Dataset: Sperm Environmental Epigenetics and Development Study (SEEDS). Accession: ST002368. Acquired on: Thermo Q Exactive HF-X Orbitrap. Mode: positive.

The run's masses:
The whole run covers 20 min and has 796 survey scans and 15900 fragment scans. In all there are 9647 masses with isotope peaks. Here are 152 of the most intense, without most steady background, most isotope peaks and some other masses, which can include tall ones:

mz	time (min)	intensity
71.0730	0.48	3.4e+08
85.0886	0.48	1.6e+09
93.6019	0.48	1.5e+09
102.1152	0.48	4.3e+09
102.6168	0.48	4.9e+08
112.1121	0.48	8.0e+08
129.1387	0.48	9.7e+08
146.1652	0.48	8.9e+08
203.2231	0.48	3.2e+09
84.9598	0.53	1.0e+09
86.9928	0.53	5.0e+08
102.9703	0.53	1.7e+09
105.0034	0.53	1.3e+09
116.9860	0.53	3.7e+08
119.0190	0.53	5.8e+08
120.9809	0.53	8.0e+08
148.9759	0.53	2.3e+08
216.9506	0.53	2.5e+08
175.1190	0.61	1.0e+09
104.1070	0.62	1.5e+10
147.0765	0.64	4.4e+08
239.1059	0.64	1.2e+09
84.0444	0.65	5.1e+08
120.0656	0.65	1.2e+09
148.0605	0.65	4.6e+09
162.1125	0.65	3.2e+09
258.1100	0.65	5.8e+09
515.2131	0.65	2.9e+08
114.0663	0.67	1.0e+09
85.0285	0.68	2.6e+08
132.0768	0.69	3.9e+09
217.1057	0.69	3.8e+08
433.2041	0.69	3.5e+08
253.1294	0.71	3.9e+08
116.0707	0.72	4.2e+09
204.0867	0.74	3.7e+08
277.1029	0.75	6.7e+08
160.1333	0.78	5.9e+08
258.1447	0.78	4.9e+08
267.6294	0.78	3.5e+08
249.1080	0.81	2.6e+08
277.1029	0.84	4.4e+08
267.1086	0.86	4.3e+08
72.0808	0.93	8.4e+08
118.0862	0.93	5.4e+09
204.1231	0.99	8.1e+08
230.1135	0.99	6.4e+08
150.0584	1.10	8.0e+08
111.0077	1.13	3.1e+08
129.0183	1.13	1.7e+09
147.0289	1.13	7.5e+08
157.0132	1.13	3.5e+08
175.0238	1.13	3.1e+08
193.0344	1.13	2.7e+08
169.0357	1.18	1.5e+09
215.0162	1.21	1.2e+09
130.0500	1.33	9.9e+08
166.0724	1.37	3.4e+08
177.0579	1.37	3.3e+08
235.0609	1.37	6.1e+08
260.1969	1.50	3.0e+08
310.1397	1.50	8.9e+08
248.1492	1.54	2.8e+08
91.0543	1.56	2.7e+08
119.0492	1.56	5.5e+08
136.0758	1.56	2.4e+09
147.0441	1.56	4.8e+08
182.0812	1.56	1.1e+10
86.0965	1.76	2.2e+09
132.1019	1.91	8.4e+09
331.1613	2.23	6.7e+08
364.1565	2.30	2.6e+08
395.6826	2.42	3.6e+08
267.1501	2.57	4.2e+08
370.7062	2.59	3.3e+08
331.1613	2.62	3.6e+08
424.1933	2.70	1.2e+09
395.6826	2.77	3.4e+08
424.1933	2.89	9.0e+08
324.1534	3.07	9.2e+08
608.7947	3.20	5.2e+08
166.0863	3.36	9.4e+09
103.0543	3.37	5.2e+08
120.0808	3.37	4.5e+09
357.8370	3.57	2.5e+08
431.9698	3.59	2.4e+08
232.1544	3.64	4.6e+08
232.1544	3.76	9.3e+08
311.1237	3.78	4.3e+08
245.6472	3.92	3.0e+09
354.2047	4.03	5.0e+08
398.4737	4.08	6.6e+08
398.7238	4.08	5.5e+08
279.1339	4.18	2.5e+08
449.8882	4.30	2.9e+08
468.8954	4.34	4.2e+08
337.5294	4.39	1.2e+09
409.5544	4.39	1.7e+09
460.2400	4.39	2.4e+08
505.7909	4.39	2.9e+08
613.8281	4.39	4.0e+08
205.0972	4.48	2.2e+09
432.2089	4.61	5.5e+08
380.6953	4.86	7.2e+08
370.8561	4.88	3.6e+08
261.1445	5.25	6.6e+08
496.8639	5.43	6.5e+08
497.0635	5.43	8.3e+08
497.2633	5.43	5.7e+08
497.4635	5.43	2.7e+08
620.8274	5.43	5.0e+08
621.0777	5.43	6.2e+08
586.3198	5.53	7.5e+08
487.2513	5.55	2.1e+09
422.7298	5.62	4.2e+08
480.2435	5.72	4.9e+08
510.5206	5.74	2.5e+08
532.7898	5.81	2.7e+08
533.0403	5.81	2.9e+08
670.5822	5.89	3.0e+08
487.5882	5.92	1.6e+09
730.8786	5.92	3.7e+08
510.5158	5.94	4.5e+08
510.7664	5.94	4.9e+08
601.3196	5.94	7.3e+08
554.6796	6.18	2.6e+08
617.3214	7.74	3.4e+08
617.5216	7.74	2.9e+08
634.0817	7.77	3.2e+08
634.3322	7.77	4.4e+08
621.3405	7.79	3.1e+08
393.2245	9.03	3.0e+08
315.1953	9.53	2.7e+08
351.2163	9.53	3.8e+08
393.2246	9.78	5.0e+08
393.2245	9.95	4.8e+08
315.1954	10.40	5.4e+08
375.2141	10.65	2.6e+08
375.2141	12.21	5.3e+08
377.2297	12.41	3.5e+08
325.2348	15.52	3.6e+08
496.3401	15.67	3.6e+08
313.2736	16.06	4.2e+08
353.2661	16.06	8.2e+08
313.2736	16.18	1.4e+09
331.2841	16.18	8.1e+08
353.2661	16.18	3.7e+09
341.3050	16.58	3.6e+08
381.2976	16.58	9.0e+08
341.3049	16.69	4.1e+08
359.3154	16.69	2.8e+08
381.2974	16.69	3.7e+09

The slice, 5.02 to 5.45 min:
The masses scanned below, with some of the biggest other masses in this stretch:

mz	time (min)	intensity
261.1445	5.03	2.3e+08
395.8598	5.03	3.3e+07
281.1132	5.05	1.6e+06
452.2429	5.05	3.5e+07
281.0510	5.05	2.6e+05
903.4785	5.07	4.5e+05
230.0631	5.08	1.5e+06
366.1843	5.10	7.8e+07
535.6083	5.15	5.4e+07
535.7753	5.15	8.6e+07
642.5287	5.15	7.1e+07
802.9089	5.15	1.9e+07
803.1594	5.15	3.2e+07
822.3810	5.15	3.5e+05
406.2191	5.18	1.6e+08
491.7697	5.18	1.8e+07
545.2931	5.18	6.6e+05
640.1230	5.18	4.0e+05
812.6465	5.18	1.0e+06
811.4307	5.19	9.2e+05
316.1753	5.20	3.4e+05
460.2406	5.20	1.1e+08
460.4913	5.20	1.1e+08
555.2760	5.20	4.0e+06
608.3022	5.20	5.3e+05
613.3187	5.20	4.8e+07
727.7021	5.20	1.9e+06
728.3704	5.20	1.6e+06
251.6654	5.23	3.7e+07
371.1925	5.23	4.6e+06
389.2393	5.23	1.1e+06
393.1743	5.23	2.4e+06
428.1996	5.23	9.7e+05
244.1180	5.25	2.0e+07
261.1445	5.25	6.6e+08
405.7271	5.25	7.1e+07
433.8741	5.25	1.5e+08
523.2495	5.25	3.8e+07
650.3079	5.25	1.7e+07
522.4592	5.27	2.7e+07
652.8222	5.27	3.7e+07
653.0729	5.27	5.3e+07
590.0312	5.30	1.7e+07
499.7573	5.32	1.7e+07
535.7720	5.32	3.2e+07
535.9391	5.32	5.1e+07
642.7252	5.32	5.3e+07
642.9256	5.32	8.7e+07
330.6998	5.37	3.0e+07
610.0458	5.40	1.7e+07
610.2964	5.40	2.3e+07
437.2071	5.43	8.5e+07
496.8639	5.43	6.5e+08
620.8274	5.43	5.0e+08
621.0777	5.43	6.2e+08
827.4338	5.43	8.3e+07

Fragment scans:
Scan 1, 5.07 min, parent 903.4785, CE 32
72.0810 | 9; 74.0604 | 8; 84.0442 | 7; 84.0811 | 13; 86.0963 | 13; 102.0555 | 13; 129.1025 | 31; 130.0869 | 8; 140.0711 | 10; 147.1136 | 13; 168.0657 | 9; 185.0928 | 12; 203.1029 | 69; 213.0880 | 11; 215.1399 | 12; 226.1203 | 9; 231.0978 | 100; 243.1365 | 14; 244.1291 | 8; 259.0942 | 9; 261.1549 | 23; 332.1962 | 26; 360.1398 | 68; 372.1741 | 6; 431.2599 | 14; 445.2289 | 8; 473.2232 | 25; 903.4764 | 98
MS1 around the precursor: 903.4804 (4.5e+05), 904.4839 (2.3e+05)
By mass alone: 168.0657 C8H10NO3+, 147.1136 C6H15N2O2+, 140.0711 C7H10NO2+, 130.0869 C6H12NO2+, 129.1025 C6H13N2O+, 102.0555 C4H8NO2+, 86.0963 C5H12N+, 84.0811 C5H10N+, 84.0442 C4H6NO+, 74.0604 C3H8NO+, 72.0810 C4H10N+. No formula scored well. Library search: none.

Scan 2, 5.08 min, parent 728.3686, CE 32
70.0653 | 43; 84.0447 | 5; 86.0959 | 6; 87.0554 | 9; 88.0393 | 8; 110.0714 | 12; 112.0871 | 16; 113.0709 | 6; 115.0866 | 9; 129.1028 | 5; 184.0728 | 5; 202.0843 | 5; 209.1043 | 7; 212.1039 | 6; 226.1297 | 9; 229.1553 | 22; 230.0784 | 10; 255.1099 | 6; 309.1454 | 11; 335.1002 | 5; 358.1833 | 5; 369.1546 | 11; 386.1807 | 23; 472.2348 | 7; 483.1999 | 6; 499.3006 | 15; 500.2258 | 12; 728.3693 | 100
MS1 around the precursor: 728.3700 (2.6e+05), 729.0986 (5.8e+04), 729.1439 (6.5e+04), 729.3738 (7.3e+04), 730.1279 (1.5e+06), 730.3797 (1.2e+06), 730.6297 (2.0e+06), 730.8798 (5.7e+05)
By mass alone: 129.1028 C6H13N2O+, 115.0866 C5H11N2O+, 113.0709 C5H9N2O+, 112.0871 C5H10N3+, 110.0714 C5H8N3+, 88.0393 C3H6NO2+, 87.0554 C3H7N2O+, 86.0959 C5H12N+, 84.0447 C4H6NO+, 70.0653 C4H8N+. Commonly read as 110.0714 (histidine immonium), 70.0653 (proline immonium), though other structures fit. No formula scored well. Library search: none.

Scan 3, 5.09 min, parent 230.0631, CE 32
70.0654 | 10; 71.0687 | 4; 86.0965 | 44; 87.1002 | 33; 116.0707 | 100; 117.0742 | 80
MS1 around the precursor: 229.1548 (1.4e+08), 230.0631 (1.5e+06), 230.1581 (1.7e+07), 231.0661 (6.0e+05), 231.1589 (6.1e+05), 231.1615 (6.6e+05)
By mass alone: 116.0707 C5H10NO2+, 70.0654 C4H8N+. No formula scored well. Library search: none. The spectrum may be mixed.

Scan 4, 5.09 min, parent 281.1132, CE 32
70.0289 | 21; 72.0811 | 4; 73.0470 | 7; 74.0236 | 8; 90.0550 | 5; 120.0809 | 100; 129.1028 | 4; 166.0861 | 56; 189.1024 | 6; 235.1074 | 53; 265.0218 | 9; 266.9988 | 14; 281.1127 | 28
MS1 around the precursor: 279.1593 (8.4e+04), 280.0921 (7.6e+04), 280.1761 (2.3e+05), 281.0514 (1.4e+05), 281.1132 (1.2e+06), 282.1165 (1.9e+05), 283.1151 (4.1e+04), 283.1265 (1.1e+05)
Tentatively beta-aspartyl-phenylalanine, NC(CC(=O)NC(Cc1ccccc1)C(=O)O)C(=O)O (C13H16N2O5, [M+H]+).
Chance of each structure for C13H16N2O5 [M+H]+:
- beta-aspartyl-phenylalanine, NC(CC(=O)NC(Cc1ccccc1)C(=O)O)C(=O)O 0.60
- Asp-Phe, NC(CC(=O)O)C(=O)NC(Cc1ccccc1)C(=O)O 0.05
- none of these 0.35
Annotated peaks:
- 70.0289: C3H4NO+
- 72.0811: C4H10N+
- 74.0236: C2H4NO2+
- 90.0550: C3H8NO2+
- 120.0809: C8H10N+
- 129.1028: C6H13N2O+
- 166.0861: C9H12NO2+
- 189.1024: C11H13N2O+ (C2H4O4 lost)
- 235.1074: C12H15N2O3+ (CH2O2 lost)
- 281.1127: C13H17N2O5+ precursor

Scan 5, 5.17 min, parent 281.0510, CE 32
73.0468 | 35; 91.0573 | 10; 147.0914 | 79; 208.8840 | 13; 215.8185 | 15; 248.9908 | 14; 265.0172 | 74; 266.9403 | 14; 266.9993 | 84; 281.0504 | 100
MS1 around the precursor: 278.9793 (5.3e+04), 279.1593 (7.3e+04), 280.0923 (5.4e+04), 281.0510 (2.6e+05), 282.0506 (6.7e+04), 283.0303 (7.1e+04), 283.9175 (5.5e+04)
Reads as siloxane background ion.

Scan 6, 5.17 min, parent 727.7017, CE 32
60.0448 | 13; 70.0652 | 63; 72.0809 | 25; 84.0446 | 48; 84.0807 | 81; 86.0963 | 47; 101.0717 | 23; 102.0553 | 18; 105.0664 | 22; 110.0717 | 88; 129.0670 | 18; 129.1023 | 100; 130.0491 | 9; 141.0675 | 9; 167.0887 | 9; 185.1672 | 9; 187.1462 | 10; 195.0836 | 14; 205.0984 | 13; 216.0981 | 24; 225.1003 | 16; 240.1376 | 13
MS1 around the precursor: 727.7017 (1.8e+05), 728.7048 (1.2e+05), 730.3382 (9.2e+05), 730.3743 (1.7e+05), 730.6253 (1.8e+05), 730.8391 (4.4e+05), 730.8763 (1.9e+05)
By mass alone: 129.1023 C6H13N2O+, 110.0717 C5H8N3+, 105.0664 C3H9N2O2+, 102.0553 C4H8NO2+, 86.0963 C5H12N+, 84.0807 C5H10N+, 84.0446 C4H6NO+, 72.0809 C4H10N+, 70.0652 C4H8N+, 60.0448 C2H6NO+. Commonly read as 110.0717 (histidine immonium), 86.0963 (leucine or isoleucine immonium), 84.0807 (lysine or pipecolate immonium), though other structures fit. No formula scored well. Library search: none.

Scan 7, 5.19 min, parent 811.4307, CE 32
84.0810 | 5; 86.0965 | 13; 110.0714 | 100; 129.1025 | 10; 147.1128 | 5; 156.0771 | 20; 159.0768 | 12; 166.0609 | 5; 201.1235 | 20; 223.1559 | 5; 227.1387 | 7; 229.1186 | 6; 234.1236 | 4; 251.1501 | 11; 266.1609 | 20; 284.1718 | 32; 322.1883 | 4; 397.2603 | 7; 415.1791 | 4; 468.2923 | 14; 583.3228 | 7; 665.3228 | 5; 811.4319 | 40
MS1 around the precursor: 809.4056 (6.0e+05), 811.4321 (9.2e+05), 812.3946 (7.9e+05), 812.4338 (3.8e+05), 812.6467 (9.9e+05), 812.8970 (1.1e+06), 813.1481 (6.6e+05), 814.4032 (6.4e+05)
By mass alone: 159.0768 C6H11N2O3+, 156.0771 C6H10N3O2+, 147.1128 C6H15N2O2+, 129.1025 C6H13N2O+, 110.0714 C5H8N3+, 86.0965 C5H12N+, 84.0810 C5H10N+. Commonly read as 110.0714 (histidine immonium), though other structures fit. No formula scored well. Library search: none.

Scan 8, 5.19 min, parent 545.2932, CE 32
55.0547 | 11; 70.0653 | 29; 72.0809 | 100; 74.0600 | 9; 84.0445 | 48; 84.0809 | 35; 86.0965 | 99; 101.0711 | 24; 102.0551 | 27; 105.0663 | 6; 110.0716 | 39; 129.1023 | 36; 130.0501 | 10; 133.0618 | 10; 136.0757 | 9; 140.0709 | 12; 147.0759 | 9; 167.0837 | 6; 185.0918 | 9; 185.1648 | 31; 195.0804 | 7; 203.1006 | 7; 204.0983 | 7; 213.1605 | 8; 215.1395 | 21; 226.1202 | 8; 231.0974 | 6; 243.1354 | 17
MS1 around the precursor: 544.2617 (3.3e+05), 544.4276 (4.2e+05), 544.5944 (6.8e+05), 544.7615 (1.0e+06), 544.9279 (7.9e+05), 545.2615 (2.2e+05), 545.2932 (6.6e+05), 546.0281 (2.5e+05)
Formula candidates: C23H41N6O9+, score 0.52. The first would be C23H40N6O9 as [M+H]+. If C23H41N6O9+: fragments: 243.1354 C12H15N6+, 231.0974 C9H15N2O5+, 215.1395 C10H19N2O3+, 213.1605 C11H21N2O2+, 204.0983 C7H14N3O4+, 195.0804 C14H11O+, 185.1648 C10H21N2O+, 185.0918 C8H13N2O3+, 147.0759 C5H11N2O3+, 140.0709 C7H10NO2+, 136.0757 C8H10NO+, 133.0618 C4H9N2O3+, 130.0501 C5H8NO3+, 129.1023 C6H13N2O+, 110.0716 C5H8N3+, 105.0663 C3H9N2O2+, 102.0551 C4H8NO2+, 101.0711 C4H9N2O+, 86.0965 C5H12N+, 84.0809 C5H10N+, 84.0445 C4H6NO+, 74.0600 C3H8NO+, 72.0809 C4H10N+, 70.0653 C4H8N+, 55.0547 C4H7+. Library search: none. The spectrum may be mixed.

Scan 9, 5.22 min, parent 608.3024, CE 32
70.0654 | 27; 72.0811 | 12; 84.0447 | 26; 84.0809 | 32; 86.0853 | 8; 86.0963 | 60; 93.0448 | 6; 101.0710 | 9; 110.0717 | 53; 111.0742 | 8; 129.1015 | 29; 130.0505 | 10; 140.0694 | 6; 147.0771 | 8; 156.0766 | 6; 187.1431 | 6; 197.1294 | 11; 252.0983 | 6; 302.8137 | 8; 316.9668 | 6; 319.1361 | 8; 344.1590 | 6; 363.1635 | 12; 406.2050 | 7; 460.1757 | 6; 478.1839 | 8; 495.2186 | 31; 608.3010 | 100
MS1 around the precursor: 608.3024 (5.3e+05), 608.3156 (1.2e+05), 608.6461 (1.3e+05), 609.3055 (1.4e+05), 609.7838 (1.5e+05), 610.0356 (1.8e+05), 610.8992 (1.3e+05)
C25H43N7NaO9+; most likely C25H43N7O9 as [M+Na]+. No structure assigned. This ion alone may not settle the call.
Annotated peaks:
- 70.0654: C4H8N+
- 72.0811: C4H10N+
- 84.0447: C4H6NO+
- 84.0809: C5H10N+
- 86.0963: C5H12N+
- 93.0448: C5H5N2+
- 101.0710: C4H9N2O+
- 110.0717: C5H8N3+
- 129.1015: C6H13N2O+
- 130.0505: C5H8NO3+
- 140.0694: C5H8N4O+•
- 147.0771: C5H11N2O3+
- 156.0766: C6H10N3O2+
- 252.0983: C11H14N3O4+
- 344.1590: C16H23N3NaO4+
- 460.1757: C14H27N7NaO9+
- 608.3010: C25H43N7NaO9+ precursor

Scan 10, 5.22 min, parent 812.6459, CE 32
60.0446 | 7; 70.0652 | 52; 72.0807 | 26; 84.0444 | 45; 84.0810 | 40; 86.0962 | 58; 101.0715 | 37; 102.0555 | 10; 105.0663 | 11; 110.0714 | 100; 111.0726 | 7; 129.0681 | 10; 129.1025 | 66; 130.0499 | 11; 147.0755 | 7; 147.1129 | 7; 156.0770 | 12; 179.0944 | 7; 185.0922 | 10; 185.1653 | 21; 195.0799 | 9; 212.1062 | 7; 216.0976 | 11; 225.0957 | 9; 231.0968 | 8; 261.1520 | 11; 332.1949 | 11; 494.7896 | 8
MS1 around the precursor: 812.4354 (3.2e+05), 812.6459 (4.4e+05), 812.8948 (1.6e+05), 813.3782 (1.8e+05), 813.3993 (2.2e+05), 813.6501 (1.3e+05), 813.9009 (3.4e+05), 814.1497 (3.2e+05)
By mass alone: 156.0770 C6H10N3O2+, 147.1129 C6H15N2O2+, 130.0499 C5H8NO3+, 129.1025 C6H13N2O+, 110.0714 C5H8N3+, 105.0663 C3H9N2O2+, 102.0555 C4H8NO2+, 101.0715 C4H9N2O+, 86.0962 C5H12N+, 84.0810 C5H10N+, 84.0444 C4H6NO+, 72.0807 C4H10N+, 70.0652 C4H8N+, 60.0446 C2H6NO+. Commonly read as 110.0714 (histidine immonium), 86.0962 (leucine or isoleucine immonium), 84.0810 (lysine or pipecolate immonium), though other structures fit. No formula scored well. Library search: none. The spectrum may be mixed.

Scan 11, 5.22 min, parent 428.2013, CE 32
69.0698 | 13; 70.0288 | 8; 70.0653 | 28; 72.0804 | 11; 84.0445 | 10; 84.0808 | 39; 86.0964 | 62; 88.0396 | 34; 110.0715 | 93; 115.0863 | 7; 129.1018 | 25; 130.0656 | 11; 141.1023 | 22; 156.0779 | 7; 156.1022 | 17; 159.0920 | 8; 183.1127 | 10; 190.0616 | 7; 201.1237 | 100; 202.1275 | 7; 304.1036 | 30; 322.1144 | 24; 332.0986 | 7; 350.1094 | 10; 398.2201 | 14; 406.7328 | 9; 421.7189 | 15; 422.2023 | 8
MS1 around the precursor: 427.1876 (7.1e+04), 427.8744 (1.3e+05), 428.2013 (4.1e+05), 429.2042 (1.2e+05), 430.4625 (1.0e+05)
By mass alone: 159.0920 C10H11N2+, 156.1022 C8H14NO2+, 141.1023 C7H13N2O+, 130.0656 C9H8N+, 115.0863 C5H11N2O+, 110.0715 C5H8N3+, 88.0396 C3H6NO2+, 86.0964 C5H12N+, 84.0808 C5H10N+, 84.0445 C4H6NO+, 72.0804 C4H10N+, 70.0653 C4H8N+, 70.0288 C3H4NO+, 69.0698 C5H9+. Commonly read as 110.0715 (histidine immonium), 86.0964 (leucine or isoleucine immonium), 84.0808 (lysine or pipecolate immonium), though other structures fit. No formula scored well. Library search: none.

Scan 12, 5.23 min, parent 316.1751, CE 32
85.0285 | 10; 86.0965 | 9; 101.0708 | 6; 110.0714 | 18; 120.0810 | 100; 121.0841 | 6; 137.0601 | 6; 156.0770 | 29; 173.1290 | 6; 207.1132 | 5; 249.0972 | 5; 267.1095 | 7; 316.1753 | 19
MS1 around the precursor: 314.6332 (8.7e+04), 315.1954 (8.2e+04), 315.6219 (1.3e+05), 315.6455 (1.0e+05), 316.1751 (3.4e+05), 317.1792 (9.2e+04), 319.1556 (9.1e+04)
Tentatively the lipid CAR 8:2;O2 (C15H25NO6, [M+H]+).
Annotated peaks:
- 85.0285: C4H5O2+
- 86.0965: C5H12N+
- 120.0810: C8H10N+
- 137.0601: C8H9O2+
- 316.1753: C15H26NO6+ precursor

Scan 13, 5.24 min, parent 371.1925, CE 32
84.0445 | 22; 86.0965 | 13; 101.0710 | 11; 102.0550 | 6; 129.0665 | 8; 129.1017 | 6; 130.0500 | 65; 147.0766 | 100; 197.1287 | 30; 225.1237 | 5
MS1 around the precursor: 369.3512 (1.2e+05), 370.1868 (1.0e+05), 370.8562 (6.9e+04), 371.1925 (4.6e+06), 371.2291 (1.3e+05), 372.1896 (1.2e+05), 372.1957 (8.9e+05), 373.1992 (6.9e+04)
C16H27N4O6+; most likely C16H26N4O6 as [M+H]+. No structure assigned. Class: Carboxylic acids and derivatives.
Chance of each structure for C16H26N4O6 [M+H]+:
- CC(C)CC(NC(=O)C1CCC(=O)N1)C(=O)NC(CCC(N)=O)C(=O)O (in silico) 0.07
- CCC(C)C(NC(=O)C1CCC(=O)N1)C(=O)NC(CCC(N)=O)C(=O)O (in silico) 0.05
- none of these 0.88
Annotated peaks:
- 84.0445: C4H6NO+
- 86.0965: C5H12N+
- 101.0710: C4H9N2O+
- 102.0550: C4H8NO2+
- 129.0665: C5H9N2O2+
- 129.1017: C6H13N2O+
- 130.0500: C5H8NO3+
- 147.0766: C5H11N2O3+
- 197.1287: C10H17N2O2+
- 225.1237: C11H17N2O3+

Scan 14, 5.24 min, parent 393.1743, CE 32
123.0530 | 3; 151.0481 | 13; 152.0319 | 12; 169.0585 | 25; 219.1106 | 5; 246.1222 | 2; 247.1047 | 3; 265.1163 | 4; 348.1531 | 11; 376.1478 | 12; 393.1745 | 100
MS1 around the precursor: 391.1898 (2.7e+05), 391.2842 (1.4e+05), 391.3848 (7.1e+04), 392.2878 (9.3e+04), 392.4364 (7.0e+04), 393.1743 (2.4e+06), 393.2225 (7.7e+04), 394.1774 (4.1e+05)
Elutes with scan 13, and together they fit one molecule, C16H26N4O6, as [M+H]+ there and [M+Na]+ here. That would make the ion C16H26N4NaO6+.
Annotated peaks:
- 123.0530: C4H8N2NaO+
- 151.0481: C5H8N2NaO2+
- 152.0319: C5H7NNaO3+
- 169.0585: C5H10N2NaO3+
- 219.1106: C10H16N2NaO2+
- 246.1222: C11H17N3NaO2+
- 265.1163: C11H18N2NaO4+
- 348.1531: C15H23N3NaO5+ (CH3NO lost)
- 376.1478: C16H23N3NaO6+ (NH3 lost)
- 393.1745: C16H26N4NaO6+ precursor

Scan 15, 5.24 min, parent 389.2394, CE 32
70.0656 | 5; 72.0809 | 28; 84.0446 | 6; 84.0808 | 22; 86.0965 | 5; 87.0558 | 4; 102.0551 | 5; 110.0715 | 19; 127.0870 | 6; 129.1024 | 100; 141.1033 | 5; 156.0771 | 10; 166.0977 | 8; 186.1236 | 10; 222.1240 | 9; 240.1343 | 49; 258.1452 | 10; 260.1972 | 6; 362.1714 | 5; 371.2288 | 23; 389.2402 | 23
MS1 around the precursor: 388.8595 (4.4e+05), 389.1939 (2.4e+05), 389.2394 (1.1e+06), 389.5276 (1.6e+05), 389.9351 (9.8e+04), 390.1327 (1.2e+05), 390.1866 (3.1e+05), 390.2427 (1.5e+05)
C17H33N4O6+; most likely C17H32N4O6 as [M+H]+. No structure assigned. Class: Polypeptides.
Chance of each structure for C17H32N4O6 [M+H]+:
- Glu-Lys-Leu, CC(C)CC(NC(=O)C(CCCCN)NC(=O)C(N)CCC(=O)O)C(=O)O 0.07
- Glu-Lys-Ile, CCC(C)C(NC(=O)C(CCCCN)NC(=O)C(N)CCC(=O)O)C(=O)O 0.05
- none of these 0.88
Annotated peaks:
- 70.0656: C4H8N+
- 72.0809: C4H10N+
- 84.0446: C4H6NO+
- 84.0808: C5H10N+
- 86.0965: C5H12N+
- 87.0558: C3H7N2O+
- 102.0551: C4H8NO2+
- 110.0715: C5H8N3+
- 127.0870: C6H11N2O+
- 129.1024: C6H13N2O+
- 141.1033: C7H13N2O+
- 156.0771: C6H10N3O2+
- 166.0977: C8H12N3O+
- 186.1236: C8H16N3O2+
- 240.1343: C11H18N3O3+
- 258.1452: C11H20N3O4+
- 260.1972: C12H26N3O3+
- 371.2288: C17H31N4O5+ (H2O lost)
- 389.2402: C17H33N4O6+ precursor

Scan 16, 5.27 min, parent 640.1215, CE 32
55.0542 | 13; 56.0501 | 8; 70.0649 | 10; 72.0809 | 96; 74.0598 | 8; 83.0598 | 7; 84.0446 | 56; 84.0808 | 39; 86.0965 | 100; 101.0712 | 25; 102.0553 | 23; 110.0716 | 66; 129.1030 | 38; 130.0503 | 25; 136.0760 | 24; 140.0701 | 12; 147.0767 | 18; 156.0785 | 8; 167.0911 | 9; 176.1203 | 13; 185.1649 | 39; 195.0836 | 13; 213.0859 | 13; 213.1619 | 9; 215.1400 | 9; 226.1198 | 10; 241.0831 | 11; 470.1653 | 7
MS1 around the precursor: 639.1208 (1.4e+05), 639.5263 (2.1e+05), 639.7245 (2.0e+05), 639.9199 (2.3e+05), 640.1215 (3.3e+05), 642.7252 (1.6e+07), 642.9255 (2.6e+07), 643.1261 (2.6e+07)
By mass alone: 147.0767 C5H11N2O3+, 136.0760 C8H10NO+, 130.0503 C5H8NO3+, 110.0716 C5H8N3+, 102.0553 C4H8NO2+, 101.0712 C4H9N2O+, 86.0965 C5H12N+, 84.0808 C5H10N+, 84.0446 C4H6NO+, 74.0598 C3H8NO+, 72.0809 C4H10N+, 70.0649 C4H8N+, 56.0501 C3H6N+, 55.0542 C4H7+. Commonly read as 136.0760 (tyrosine immonium), 110.0716 (histidine immonium), 86.0965 (leucine or isoleucine immonium), though other structures fit. No formula scored well. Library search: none. The spectrum may be mixed.

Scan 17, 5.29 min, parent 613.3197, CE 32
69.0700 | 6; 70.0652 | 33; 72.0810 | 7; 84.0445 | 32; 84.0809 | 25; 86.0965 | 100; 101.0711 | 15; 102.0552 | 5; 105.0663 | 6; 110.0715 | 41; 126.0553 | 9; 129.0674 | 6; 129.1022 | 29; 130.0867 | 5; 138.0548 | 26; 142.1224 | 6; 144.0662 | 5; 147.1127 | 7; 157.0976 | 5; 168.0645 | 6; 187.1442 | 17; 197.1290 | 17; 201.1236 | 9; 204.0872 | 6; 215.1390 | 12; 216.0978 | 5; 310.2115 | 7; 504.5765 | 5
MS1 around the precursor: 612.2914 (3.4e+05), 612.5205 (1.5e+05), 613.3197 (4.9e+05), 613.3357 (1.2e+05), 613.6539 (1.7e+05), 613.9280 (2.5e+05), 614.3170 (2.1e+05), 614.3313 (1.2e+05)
Reads as multiply charged ion. This ion alone may not settle the call. The spectrum may be mixed.

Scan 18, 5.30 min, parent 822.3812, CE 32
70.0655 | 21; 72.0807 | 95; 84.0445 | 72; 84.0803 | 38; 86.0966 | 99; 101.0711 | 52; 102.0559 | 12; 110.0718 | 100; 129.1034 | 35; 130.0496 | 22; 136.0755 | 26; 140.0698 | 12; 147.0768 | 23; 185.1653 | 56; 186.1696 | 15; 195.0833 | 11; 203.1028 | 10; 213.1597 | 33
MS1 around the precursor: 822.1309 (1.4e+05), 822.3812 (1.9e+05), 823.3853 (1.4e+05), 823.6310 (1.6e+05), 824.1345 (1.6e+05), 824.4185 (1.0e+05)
By mass alone: 147.0768 C5H11N2O3+, 136.0755 C8H10NO+, 130.0496 C5H8NO3+, 110.0718 C5H8N3+, 101.0711 C4H9N2O+, 86.0966 C5H12N+, 84.0803 C5H10N+, 84.0445 C4H6NO+, 72.0807 C4H10N+, 70.0655 C4H8N+. Commonly read as 136.0755 (tyrosine immonium), 110.0718 (histidine immonium), 86.0966 (leucine or isoleucine immonium), though other structures fit. No formula scored well. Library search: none.

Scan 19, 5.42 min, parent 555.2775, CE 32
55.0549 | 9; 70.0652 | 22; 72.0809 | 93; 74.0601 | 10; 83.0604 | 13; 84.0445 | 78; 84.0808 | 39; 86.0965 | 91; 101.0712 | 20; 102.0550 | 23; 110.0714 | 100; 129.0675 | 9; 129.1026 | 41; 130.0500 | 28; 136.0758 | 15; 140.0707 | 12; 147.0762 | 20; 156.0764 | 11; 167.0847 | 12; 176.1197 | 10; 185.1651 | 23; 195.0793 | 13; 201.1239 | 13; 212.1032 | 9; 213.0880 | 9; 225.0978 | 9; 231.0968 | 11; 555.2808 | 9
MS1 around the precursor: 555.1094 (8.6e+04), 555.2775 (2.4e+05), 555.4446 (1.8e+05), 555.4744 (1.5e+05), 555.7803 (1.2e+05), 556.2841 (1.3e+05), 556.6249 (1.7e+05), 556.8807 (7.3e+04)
By mass alone: 156.0764 C6H10N3O2+, 147.0762 C5H11N2O3+, 140.0707 C7H10NO2+, 136.0758 C8H10NO+, 130.0500 C5H8NO3+, 129.1026 C6H13N2O+, 110.0714 C5H8N3+, 102.0550 C4H8NO2+, 101.0712 C4H9N2O+, 86.0965 C5H12N+, 84.0808 C5H10N+, 84.0445 C4H6NO+, 83.0604 C4H7N2+, 74.0601 C3H8NO+, 72.0809 C4H10N+, 70.0652 C4H8N+, 55.0549 C4H7+. Commonly read as 110.0714 (histidine immonium), 86.0965 (leucine or isoleucine immonium), 84.0808 (lysine or pipecolate immonium), though other structures fit. Formula candidates: C24H39N6O9+, score 0.12. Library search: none. The spectrum may be mixed.

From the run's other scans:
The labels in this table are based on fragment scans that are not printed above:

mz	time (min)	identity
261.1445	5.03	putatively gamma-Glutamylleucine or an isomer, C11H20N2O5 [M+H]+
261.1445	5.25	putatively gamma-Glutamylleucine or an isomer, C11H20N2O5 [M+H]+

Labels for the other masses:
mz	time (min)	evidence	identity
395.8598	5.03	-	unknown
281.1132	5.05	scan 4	tentatively beta-aspartyl-phenylalanine, C13H16N2O5 [M+H]+
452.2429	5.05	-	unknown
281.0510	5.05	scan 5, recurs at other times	probably a siloxane background ion (perhaps background, or a peak's tail)
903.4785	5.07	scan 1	unknown
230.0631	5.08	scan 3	unknown
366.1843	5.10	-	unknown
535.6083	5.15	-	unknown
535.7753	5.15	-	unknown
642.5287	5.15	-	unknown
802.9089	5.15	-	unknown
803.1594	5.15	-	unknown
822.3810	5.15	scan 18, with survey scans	probably an isotope peak of 821.8840
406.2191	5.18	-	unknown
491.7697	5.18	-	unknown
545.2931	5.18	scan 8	unknown
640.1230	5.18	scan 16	unknown
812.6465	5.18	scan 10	unknown
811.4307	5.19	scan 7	unknown
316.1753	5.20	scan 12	tentatively CAR 8:2;O2, C15H25NO6 [M+H]+
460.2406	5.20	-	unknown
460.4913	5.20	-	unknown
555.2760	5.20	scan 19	unknown
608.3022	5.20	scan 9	probably C25H43N7O9 [M+Na]+
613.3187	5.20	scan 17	probably a multiply charged ion
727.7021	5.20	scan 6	unknown
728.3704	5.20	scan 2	unknown
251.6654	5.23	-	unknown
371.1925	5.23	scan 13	probably C16H26N4O6 [M+H]+
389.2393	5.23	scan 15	probably C17H32N4O6 [M+H]+
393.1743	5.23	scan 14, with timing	probably [M+Na]+ of the molecule that gives 371.1925 (C16H26N4O6)
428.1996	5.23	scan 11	unknown
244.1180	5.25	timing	probably [M+H-NH3]+ of the molecule that gives 261.1445 (putatively gamma-Glutamylleucine or an isomer)
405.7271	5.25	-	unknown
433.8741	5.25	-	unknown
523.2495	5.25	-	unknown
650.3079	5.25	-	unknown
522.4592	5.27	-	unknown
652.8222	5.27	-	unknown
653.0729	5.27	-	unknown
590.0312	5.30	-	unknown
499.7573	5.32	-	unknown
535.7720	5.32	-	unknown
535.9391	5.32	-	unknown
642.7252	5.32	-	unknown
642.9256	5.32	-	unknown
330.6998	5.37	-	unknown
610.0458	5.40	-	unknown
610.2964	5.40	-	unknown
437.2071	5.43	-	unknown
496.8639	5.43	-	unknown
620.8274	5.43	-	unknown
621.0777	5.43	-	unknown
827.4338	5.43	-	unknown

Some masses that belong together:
- At 5.23 min, 2 masses probably come from one molecule, C16H26N4O6: 371.1925 [M+H]+ and 393.1743 [M+Na]+.
- At 5.25 min, 2 masses probably come from one molecule, putatively gamma-Glutamylleucine or an isomer (C11H20N2O5): 261.1445 [M+H]+ and 244.1180 [M+H-NH3]+.